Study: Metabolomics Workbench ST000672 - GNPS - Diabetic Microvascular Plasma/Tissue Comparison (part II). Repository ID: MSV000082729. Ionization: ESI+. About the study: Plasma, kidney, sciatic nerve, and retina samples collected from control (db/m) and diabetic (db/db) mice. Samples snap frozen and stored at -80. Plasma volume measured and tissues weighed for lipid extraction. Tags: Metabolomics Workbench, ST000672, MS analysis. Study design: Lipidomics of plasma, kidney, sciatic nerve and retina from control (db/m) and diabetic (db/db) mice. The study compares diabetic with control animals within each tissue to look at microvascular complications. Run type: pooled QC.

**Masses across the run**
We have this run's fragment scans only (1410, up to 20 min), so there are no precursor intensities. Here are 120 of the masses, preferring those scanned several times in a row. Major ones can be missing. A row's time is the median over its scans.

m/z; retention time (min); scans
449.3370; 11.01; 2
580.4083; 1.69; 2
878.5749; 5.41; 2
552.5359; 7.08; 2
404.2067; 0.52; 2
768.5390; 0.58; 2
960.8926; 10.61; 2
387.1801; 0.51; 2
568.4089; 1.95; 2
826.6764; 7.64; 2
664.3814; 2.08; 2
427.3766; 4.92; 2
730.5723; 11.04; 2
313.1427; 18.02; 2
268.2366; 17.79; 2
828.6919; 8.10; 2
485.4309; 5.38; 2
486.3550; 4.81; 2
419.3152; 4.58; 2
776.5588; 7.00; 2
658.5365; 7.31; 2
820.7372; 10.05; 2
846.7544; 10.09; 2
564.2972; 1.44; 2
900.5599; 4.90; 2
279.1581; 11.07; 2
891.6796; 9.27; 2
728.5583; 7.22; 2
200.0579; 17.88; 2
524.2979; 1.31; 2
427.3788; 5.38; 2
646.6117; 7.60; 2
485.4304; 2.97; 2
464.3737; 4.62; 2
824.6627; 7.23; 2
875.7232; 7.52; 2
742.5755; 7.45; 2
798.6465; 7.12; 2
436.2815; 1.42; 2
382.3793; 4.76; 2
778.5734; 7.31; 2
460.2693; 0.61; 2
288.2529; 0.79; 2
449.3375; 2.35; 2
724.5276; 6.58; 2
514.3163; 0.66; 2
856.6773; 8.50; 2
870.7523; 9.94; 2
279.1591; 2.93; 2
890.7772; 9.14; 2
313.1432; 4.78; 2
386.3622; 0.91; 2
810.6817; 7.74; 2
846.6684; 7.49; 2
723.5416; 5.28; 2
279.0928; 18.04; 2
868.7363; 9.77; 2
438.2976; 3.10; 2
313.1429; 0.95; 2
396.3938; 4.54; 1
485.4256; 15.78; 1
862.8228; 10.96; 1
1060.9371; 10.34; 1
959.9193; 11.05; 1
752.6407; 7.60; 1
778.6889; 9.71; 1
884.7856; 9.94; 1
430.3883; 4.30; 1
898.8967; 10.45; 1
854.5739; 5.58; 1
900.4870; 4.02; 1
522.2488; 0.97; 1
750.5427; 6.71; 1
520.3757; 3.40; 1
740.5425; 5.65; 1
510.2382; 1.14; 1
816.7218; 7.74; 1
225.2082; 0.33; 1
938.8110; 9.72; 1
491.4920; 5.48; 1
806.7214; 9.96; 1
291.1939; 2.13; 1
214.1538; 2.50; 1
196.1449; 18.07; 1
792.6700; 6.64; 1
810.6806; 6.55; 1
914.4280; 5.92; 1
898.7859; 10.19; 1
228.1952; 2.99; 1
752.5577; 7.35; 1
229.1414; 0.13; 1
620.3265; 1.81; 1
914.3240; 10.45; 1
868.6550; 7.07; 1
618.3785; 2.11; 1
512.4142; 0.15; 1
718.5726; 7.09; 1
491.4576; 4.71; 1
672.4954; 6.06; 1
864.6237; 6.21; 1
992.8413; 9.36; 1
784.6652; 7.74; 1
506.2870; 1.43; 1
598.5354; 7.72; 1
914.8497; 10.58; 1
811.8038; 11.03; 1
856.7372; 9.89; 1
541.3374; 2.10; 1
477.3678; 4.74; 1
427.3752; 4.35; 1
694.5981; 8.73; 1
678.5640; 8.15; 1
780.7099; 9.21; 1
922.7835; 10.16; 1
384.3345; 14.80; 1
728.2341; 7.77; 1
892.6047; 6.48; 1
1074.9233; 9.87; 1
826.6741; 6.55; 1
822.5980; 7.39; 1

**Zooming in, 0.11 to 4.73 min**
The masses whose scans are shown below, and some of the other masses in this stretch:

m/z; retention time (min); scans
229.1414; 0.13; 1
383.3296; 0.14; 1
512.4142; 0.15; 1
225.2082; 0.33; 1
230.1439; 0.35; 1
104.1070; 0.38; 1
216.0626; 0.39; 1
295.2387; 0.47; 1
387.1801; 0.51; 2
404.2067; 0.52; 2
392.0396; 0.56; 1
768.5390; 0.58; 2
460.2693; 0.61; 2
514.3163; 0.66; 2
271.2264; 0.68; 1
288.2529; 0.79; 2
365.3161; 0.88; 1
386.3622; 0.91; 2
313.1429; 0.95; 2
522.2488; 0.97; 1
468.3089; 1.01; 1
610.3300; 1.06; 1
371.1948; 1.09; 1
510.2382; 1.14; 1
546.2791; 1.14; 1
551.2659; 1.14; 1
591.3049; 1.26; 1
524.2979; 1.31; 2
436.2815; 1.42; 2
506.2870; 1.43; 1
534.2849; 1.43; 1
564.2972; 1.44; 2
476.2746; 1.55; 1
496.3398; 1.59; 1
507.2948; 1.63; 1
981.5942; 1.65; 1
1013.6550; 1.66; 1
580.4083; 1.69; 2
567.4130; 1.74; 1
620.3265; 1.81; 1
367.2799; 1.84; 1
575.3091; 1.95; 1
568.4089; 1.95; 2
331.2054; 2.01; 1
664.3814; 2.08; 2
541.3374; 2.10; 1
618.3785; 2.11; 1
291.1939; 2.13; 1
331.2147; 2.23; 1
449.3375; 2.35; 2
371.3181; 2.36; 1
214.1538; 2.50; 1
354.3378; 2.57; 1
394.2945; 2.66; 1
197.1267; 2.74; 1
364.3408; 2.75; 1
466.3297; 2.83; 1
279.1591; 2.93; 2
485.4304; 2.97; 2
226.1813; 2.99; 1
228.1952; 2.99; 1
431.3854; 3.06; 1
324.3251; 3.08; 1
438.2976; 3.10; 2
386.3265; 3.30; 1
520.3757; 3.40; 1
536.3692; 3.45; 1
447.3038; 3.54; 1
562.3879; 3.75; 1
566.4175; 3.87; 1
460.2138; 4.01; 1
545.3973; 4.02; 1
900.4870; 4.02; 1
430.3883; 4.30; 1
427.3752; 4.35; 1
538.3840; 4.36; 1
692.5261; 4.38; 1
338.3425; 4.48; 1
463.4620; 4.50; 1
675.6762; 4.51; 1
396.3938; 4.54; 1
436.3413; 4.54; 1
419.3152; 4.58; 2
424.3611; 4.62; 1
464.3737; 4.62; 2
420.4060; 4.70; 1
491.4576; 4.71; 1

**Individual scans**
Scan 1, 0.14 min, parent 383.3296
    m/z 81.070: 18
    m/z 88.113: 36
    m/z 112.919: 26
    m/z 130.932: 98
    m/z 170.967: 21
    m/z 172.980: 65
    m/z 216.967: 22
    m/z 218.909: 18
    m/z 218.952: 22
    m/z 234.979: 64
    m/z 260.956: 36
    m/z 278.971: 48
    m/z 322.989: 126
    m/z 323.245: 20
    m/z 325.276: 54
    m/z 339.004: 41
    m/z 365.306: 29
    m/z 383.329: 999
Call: Small ions: 88.113 C5H14N+, 81.070 C6H9+.

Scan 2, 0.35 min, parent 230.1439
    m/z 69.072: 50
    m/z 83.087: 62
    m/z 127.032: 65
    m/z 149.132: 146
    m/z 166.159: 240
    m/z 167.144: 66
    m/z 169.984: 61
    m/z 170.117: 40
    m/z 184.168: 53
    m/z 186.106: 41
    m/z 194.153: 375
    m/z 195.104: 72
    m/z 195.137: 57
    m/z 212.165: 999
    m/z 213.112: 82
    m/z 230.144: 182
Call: Small ions: 167.144 C11H19O+, 166.159 C11H20N+.

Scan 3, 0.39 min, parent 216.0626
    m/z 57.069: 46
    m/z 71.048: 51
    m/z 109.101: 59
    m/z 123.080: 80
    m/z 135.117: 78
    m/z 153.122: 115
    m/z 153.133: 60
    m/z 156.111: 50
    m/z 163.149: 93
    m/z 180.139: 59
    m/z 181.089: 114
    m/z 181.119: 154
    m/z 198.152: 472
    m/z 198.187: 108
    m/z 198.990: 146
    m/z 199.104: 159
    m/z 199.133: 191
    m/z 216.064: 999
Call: Small ions: 57.069 C4H9+.

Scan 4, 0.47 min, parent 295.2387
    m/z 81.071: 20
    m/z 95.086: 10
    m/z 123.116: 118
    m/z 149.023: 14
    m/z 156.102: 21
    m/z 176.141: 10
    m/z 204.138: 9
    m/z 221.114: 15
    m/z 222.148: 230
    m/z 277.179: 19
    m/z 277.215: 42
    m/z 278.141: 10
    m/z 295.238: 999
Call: Ion C17H31N2O2+, likely [M+H]+ of C17H30N2O2; structure open. (p = 0.95).
Annotated peaks:
m/z 81.071 C6H9+
m/z 95.086 C7H11+
m/z 123.116 C9H15+
m/z 156.102 C8H14NO2+
m/z 222.148 C13H20NO2+
m/z 295.238 C17H31N2O2+ (precursor)
Chance of each structure for C17H30N2O2 [M+H]+:
CC1(C)CC(N2C(=O)CC(C(C)(C)C)C2=O)CC(C)(C)N1: 7%
CCC(C)C1CC(=O)N(C2CC(C)(C)NC(C)(C)C2)C1=O: 5%
CCCCC1CC(=O)N(C2CC(C)(C)NC(C)(C)C2)C1=O: 4%
CC(C)CC1CC(=O)N(C2CC(C)(C)NC(C)(C)C2)C1=O: 3%
none of these: 81%

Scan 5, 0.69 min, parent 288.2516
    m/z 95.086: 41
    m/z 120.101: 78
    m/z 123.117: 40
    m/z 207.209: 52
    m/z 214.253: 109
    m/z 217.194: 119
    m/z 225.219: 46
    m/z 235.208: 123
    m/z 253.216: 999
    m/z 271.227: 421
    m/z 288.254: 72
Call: Ion C16H34NO3+, likely [M+NH4]+ of C16H30O3; structure open. (p = 0.94).
Annotated peaks:
m/z 95.086 C7H11+
m/z 123.117 C9H15+
m/z 214.253 C14H32N+
m/z 217.194 C16H25+
m/z 253.216 C16H29O2+
m/z 271.227 C16H31O3+
m/z 288.254 C16H34NO3+ (precursor)

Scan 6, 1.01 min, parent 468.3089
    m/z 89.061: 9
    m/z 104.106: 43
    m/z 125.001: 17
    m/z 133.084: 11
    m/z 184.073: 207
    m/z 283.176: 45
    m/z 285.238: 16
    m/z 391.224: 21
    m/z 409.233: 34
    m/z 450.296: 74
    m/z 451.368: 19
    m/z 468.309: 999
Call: [M+H]+ of C22H46NO7P. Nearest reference: LPC 14:0; the fit is partial. Belongs to lysophosphatidylcholine.
Annotated peaks:
m/z 104.106 C5H14NO+
m/z 125.001 C2H6O4P+
m/z 184.073 C5H15NO4P+
m/z 391.224 C19H36O6P+
m/z 450.296 C22H45NO6P+
m/z 468.309 C22H47NO7P+ (precursor)

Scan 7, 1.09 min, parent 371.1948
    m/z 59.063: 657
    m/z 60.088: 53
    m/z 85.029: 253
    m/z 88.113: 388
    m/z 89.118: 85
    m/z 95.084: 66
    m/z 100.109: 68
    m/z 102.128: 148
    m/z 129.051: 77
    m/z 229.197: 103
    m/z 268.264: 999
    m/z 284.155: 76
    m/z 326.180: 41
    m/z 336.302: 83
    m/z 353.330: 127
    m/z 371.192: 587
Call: Small ions: 102.128 C6H16N+, 88.113 C5H14N+, 85.029 C4H5O2+.

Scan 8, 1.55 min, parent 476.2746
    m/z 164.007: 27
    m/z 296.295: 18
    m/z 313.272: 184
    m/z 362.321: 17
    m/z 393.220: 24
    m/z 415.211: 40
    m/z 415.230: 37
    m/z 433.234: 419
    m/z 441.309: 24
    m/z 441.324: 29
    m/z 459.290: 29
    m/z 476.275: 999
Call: Tentative: LPE 16:0 (C21H44NO7P, [M+Na]+). Belongs to lysophosphatidylethanolamine.
Annotated peaks:
m/z 164.007 C2H8NNaO4P+
m/z 313.272 C19H37O3+
m/z 433.234 C19H39NaO7P+
m/z 476.275 C21H44NNaO7P+ (precursor)

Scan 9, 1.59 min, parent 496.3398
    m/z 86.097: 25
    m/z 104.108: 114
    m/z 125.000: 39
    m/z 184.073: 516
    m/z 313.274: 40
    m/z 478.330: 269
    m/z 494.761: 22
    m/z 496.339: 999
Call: Level 3: LPC 16:0 | C24H50NO7P | [M+H]+.
Annotated peaks:
m/z 86.097 C5H12N+
m/z 104.108 C5H14NO+
m/z 125.000 C2H6O4P+
m/z 184.073 C5H15NO4P+
m/z 313.274 C19H37O3+
m/z 478.330 C24H49NO6P+
m/z 496.339 C24H51NO7P+ (precursor)

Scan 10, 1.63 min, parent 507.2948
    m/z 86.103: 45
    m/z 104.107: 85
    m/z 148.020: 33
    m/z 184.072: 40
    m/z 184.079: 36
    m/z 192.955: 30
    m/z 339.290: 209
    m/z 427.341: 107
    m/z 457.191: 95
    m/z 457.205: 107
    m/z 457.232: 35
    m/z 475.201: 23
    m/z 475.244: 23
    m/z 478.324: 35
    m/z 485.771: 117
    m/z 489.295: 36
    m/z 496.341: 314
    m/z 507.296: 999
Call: Mass differences fit SO3 to 427.341. Small ions: 104.107 C5H14NO+. Possible markers: 104.107 (choline).

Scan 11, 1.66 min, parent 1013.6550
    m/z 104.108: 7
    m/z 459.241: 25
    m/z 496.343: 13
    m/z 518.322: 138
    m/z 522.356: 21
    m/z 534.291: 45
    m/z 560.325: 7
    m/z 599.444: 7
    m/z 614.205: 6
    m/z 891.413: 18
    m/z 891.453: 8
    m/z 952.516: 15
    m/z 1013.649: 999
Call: Elutes with scan 9, and the two masses fit one molecule, C24H50NO7P, as [M+H]+ there and [2M+Na]+ here. A weak lead: LPC 16:0, C24H50NO7P, [2M+Na]+. This ion alone may not settle the call. (p = 0.58).
Annotated peaks:
m/z 104.108 C5H14NO+
m/z 1013.649 C48H100N2NaO14P2+ (precursor)

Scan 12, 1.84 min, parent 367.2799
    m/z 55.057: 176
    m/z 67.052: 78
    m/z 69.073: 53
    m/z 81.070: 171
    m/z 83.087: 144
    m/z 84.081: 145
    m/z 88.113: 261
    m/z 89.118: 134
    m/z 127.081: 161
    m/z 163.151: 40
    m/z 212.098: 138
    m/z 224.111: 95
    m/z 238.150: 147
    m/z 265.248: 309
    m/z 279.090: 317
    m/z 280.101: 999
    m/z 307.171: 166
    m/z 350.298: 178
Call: Small ions: 84.081 C5H10N+, 83.087 C6H11+, 81.070 C6H9+.

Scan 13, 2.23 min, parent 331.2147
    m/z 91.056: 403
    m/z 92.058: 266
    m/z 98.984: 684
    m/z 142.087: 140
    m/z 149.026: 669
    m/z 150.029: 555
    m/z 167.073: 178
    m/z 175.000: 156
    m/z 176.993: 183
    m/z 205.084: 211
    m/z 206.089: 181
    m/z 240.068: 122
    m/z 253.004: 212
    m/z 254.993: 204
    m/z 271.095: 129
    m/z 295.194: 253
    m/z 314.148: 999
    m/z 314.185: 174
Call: Mass differences fit 2 H2O to 295.194. Small ions: 142.087 C7H12NO2+.

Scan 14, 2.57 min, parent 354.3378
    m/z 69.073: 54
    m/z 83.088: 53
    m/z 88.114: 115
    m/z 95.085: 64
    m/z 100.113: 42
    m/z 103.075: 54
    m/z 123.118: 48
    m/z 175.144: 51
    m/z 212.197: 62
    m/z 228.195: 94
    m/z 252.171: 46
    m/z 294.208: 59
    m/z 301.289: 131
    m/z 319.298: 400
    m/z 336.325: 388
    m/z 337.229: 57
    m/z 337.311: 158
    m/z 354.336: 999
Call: Ion formula C22H44NO2+; adduct and structure open. (p = 1.00).
Annotated peaks:
m/z 95.085 C7H11+
m/z 100.113 C6H14N+
m/z 103.075 C5H11O2+
m/z 228.195 C13H26NO2+
m/z 301.289 C22H37+
m/z 319.298 C22H39O+
m/z 336.325 C22H42NO+
m/z 337.311 C22H41O2+
m/z 354.336 C22H44NO2+ (precursor)

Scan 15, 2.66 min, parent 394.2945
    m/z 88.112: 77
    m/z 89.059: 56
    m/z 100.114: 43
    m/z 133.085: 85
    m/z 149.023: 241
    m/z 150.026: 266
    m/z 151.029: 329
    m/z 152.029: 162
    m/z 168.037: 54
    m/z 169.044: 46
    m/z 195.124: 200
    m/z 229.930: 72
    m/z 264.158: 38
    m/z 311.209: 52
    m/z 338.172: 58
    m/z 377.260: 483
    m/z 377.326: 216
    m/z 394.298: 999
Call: Small ions: 89.059 C4H9O2+, 88.112 C5H14N+.

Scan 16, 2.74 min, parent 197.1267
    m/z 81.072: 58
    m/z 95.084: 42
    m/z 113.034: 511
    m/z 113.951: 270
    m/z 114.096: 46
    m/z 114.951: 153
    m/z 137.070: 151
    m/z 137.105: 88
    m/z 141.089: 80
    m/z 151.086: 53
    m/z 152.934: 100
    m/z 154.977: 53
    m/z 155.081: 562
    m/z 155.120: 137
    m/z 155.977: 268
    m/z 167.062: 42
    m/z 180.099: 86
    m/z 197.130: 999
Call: Best ion formula, uncertain: C10H17N2O2+. This spectrum alone may not be enough to confirm it.

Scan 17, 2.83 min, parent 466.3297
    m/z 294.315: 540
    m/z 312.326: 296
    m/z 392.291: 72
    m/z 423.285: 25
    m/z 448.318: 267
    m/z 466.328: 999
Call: Ion formula C23H49NO6P+; adduct and structure open. (p = 1.00). Class: Glycerophospholipids.
Annotated peaks:
m/z 294.315 C20H40N+
m/z 312.326 C20H42NO+
m/z 392.291 C20H43NO4P+
m/z 423.285 C21H44O6P+
m/z 448.318 C23H47NO5P+
m/z 466.328 C23H49NO6P+ (precursor)

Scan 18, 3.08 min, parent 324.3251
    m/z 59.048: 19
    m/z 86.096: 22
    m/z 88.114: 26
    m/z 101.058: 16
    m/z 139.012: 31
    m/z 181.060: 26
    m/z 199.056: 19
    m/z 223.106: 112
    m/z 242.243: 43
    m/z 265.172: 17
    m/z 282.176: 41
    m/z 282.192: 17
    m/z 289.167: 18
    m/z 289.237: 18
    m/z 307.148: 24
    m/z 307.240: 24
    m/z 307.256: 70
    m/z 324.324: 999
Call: Small ions: 86.096 C5H12N+. Possible markers: 86.096 (leucine or isoleucine immonium).

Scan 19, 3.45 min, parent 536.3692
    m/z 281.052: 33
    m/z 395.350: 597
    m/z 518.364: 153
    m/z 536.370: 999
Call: LPE 22:1, C27H54NO7P, [M+H]+; lysophosphatidylethanolamine by its class-specific fragments. The chain is known only by its carbons and double bonds.
Annotated peaks:
m/z 395.350 C25H47O3+
m/z 518.364 C27H53NO6P+
m/z 536.370 C27H55NO7P+ (precursor)

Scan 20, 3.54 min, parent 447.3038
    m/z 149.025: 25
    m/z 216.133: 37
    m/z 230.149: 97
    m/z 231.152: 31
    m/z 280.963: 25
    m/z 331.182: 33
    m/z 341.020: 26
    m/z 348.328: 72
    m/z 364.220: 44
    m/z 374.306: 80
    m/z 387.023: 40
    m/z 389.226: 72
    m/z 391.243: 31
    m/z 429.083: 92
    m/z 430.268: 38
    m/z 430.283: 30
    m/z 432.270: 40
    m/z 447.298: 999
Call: Mass differences fit C4H8 to 391.243.

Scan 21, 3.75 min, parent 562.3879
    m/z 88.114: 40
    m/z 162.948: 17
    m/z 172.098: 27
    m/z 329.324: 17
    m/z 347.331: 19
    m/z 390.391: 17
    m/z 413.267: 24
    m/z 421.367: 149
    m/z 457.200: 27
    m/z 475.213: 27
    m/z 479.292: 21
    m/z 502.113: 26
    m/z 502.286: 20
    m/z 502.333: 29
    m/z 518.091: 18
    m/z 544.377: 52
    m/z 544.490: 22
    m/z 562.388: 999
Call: [M+H]+ of LPE 24:2, C29H56NO7P (rule-based lipid annotation).
Annotated peaks:
m/z 347.331 C24H43O+
m/z 413.267 C19H42O7P+
m/z 421.367 C27H49O3+
m/z 502.333 C26H49NO6P+
m/z 544.377 C29H55NO6P+
m/z 562.388 C29H57NO7P+ (precursor)

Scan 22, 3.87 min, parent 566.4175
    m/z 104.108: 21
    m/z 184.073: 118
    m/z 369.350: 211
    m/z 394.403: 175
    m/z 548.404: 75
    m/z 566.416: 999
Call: Lipid: LPC 21:0 (C29H60NO7P, [M+H]+).
Annotated peaks:
m/z 104.108 C5H14NO+
m/z 184.073 C5H15NO4P+
m/z 369.350 C27H45+
m/z 394.403 C26H52NO+
m/z 548.404 C29H59NO6P+
m/z 566.416 C29H61NO7P+ (precursor)

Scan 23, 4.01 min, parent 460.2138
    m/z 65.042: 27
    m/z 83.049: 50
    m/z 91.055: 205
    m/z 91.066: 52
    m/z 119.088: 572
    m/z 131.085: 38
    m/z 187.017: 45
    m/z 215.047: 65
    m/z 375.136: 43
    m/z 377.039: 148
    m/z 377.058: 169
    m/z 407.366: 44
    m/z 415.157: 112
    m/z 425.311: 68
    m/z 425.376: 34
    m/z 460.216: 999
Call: Mass differences fit C2H7N to 415.157. Small ions: 131.085 C10H11+, 91.055 C7H7+. Possible markers: 91.055 (benzyl or tropylium).

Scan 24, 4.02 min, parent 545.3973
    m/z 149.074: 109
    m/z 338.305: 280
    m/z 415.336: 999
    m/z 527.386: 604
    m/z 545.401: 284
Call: Ion C29H57N2O5S+, likely [M+H]+ of C29H56N2O5S; structure open. (p = 0.94). Class: Fatty Acyls.
Annotated peaks:
m/z 149.074 C5H13N2OS+
m/z 338.305 C21H40NO2+
m/z 415.336 C23H47N2O2S+
m/z 527.386 C29H55N2O4S+
m/z 545.401 C29H57N2O5S+ (precursor)
Chance of each structure for C29H56N2O5S [M+H]+:
CCCCCCCCCCCCCCCCCC(=O)SCCNC(=O)CCNC(=O)C(O)C(C)(C)CO (in silico): 17%
none of these: 83%

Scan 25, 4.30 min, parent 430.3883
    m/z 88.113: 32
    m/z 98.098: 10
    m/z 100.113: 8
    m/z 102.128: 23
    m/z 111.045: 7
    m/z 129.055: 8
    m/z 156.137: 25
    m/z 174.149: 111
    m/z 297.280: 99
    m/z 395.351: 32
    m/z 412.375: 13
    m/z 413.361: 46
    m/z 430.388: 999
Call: Ion formula C25H52NO4+; adduct and structure open. (p = 1.00). Class: Fatty Acyls.
Annotated peaks:
m/z 88.113 C5H14N+
m/z 100.113 C6H14N+
m/z 102.128 C6H16N+
m/z 111.045 C6H7O2+
m/z 129.055 C6H9O3+
m/z 156.137 C9H18NO+
m/z 174.149 C9H20NO2+
m/z 297.280 C19H37O2+
m/z 395.351 C25H47O3+
m/z 413.361 C25H49O4+
m/z 430.388 C25H52NO4+ (precursor)

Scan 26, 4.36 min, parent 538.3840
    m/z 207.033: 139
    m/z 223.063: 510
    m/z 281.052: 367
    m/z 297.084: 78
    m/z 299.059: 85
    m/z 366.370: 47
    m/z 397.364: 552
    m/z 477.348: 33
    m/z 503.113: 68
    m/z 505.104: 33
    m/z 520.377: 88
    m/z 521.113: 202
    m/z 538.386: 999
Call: Level 3: LPE 22:0 | C27H56NO7P | [M+H]+.
Annotated peaks:
m/z 520.377 C27H55NO6P+
m/z 538.386 C27H57NO7P+ (precursor)

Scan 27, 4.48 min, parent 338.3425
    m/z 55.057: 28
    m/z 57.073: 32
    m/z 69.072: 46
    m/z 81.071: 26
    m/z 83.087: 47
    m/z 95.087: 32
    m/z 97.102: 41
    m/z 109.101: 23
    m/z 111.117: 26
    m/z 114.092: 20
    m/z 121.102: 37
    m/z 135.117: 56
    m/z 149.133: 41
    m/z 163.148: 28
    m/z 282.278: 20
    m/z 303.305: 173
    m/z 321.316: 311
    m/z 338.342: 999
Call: Ion formula C22H44NO+; adduct and structure open. (p = 1.00). Class: Fatty Acyls.
Annotated peaks:
m/z 95.087 C7H11+
m/z 97.102 C7H13+
m/z 109.101 C8H13+
m/z 111.117 C8H15+
m/z 114.092 C6H12NO+
m/z 121.102 C9H13+
m/z 135.117 C10H15+
m/z 149.133 C11H17+
m/z 163.148 C12H19+
m/z 282.278 C18H36NO+
m/z 303.305 C22H39+
m/z 321.316 C22H41O+
m/z 338.342 C22H44NO+ (precursor)

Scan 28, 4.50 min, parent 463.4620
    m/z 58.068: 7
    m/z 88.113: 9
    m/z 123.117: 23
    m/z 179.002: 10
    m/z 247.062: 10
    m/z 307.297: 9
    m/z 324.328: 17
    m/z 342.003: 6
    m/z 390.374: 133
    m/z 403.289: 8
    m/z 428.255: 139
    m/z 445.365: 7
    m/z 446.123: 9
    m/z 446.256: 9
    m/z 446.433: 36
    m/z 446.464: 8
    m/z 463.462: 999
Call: Small ions: 123.117 C9H15+, 88.113 C5H14N+.

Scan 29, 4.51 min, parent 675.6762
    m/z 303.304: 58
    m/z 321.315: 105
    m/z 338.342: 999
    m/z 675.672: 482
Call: Ion formula C44H87N2O2+; adduct and structure open. (p = 0.98). Class: Fatty Acyls.
Annotated peaks:
m/z 303.304 C22H39+
m/z 321.315 C22H41O+
m/z 338.342 C22H44NO+
m/z 675.672 C44H87N2O2+ (precursor)

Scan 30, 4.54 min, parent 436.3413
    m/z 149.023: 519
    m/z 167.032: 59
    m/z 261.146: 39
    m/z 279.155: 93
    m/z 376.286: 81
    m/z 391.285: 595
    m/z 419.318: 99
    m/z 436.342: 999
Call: Ion C26H46NO4+, likely [M+NH4]+ of C26H42O4; structure open. (p = 0.94). Class: Benzene and substituted derivatives.
Annotated peaks:
m/z 149.023 C8H5O3+
m/z 376.286 C23H38NO3+
m/z 391.285 C24H39O4+
m/z 419.318 C26H43O4+
m/z 436.342 C26H46NO4+ (precursor)

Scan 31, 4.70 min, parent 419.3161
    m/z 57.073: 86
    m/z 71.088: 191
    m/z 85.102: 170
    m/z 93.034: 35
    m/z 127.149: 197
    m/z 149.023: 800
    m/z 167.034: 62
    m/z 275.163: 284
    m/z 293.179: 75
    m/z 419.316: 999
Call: Elutes with scan 30, and together they fit one molecule, C26H42O4, as [M+NH4]+ there and [M+H]+ here. [M+H]+ of C26H42O4; probably Diisononyl phthalate, CC(C)CCCCCCOC(=O)c1ccccc1C(=O)OCCCCCCC(C)C or a near isomer. (p = 0.76). Class: Benzene and substituted derivatives.
Annotated peaks:
m/z 85.102 C6H13+
m/z 93.034 C6H5O+
m/z 127.149 C9H19+
m/z 149.023 C8H5O3+
m/z 167.034 C8H7O4+
m/z 275.163 C17H23O3+
m/z 419.316 C26H43O4+ (precursor)

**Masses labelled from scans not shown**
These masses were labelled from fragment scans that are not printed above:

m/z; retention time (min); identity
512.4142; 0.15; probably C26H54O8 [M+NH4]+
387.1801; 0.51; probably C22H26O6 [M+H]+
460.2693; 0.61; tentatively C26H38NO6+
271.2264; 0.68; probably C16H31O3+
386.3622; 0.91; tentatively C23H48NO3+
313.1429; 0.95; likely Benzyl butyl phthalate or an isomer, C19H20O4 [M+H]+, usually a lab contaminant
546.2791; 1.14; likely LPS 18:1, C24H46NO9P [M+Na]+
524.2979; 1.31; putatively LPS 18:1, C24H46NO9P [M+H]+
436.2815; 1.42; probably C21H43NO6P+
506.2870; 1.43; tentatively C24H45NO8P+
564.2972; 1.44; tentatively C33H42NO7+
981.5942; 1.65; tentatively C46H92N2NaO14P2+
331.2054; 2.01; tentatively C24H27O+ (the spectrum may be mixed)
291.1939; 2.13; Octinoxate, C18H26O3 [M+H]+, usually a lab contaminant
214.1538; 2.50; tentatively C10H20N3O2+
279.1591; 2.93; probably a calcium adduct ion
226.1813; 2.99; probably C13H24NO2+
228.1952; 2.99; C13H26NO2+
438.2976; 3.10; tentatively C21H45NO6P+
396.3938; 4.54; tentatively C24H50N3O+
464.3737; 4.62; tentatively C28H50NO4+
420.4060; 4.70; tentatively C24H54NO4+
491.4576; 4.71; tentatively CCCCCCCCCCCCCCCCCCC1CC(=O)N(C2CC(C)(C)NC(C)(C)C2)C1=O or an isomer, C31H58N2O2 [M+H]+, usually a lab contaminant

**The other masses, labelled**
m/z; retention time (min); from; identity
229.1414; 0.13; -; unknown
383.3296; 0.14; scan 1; unknown
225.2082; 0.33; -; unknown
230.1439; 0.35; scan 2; unknown
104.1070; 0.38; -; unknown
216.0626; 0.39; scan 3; unknown
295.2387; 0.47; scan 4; probably C17H30N2O2 [M+H]+
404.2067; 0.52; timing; probably [M+NH4]+ of the molecule that gives 387.1801 (C22H26O6)
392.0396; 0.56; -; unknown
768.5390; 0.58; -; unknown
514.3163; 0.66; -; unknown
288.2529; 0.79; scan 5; probably C16H30O3 [M+NH4]+
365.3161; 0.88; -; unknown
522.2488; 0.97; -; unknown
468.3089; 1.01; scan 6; tentatively LPC 14:0 or an isomer, C22H46NO7P [M+H]+
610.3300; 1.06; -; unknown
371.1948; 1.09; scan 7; unknown
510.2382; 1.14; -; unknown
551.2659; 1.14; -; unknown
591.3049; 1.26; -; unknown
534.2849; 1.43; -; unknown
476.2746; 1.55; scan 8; tentatively LPE 16:0 or an isomer, C21H44NO7P [M+Na]+
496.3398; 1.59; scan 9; LPC 16:0, C24H50NO7P [M+H]+
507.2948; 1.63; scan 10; unknown
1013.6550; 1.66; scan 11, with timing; probably [2M+Na]+ of the molecule that gives 496.3398 (LPC 16:0)
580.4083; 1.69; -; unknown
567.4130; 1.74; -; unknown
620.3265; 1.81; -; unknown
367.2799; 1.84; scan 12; unknown
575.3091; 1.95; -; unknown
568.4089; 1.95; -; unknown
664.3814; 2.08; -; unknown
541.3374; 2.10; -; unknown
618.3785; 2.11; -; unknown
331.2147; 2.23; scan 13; unknown
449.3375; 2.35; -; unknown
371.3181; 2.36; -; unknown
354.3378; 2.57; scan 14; C22H44NO2+
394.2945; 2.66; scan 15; unknown
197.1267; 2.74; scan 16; tentatively C10H17N2O2+
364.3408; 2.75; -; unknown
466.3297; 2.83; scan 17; C23H49NO6P+
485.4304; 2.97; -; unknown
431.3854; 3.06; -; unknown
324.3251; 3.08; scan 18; unknown
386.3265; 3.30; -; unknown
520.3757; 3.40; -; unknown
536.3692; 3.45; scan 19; LPE 22:1, C27H54NO7P [M+H]+
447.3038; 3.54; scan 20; unknown
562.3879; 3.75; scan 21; LPE 24:2, C29H56NO7P [M+H]+
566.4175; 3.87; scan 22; LPC 21:0, C29H60NO7P [M+H]+
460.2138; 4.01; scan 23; unknown
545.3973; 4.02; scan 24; probably C29H56N2O5S [M+H]+
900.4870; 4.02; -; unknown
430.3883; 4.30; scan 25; C25H52NO4+
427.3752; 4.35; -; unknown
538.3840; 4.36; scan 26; LPE 22:0, C27H56NO7P [M+H]+
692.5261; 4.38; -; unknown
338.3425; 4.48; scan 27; C22H44NO+
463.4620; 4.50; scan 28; unknown
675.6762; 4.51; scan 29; C44H87N2O2+
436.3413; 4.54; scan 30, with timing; probably [M+NH4]+ of the molecule that gives 419.3152 (likely Diisononyl phthalate or an isomer), usually a lab contaminant
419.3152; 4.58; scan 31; likely Diisononyl phthalate or an isomer, C26H42O4 [M+H]+, usually a lab contaminant
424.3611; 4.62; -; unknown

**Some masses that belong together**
- At 0.51 min, 2 masses probably come from one molecule, C22H26O6: 387.1801 [M+H]+ and 404.2067 [M+NH4]+.
- At 1.59 min, 2 masses probably come from one molecule, LPC 16:0 (C24H50NO7P): 496.3398 [M+H]+ and 1013.6550 [2M+Na]+.
- At 4.58 min, 2 masses probably come from one molecule, likely Diisononyl phthalate or an isomer (C26H42O4), usually a lab contaminant: 419.3152 [M+H]+ and 436.3413 [M+NH4]+.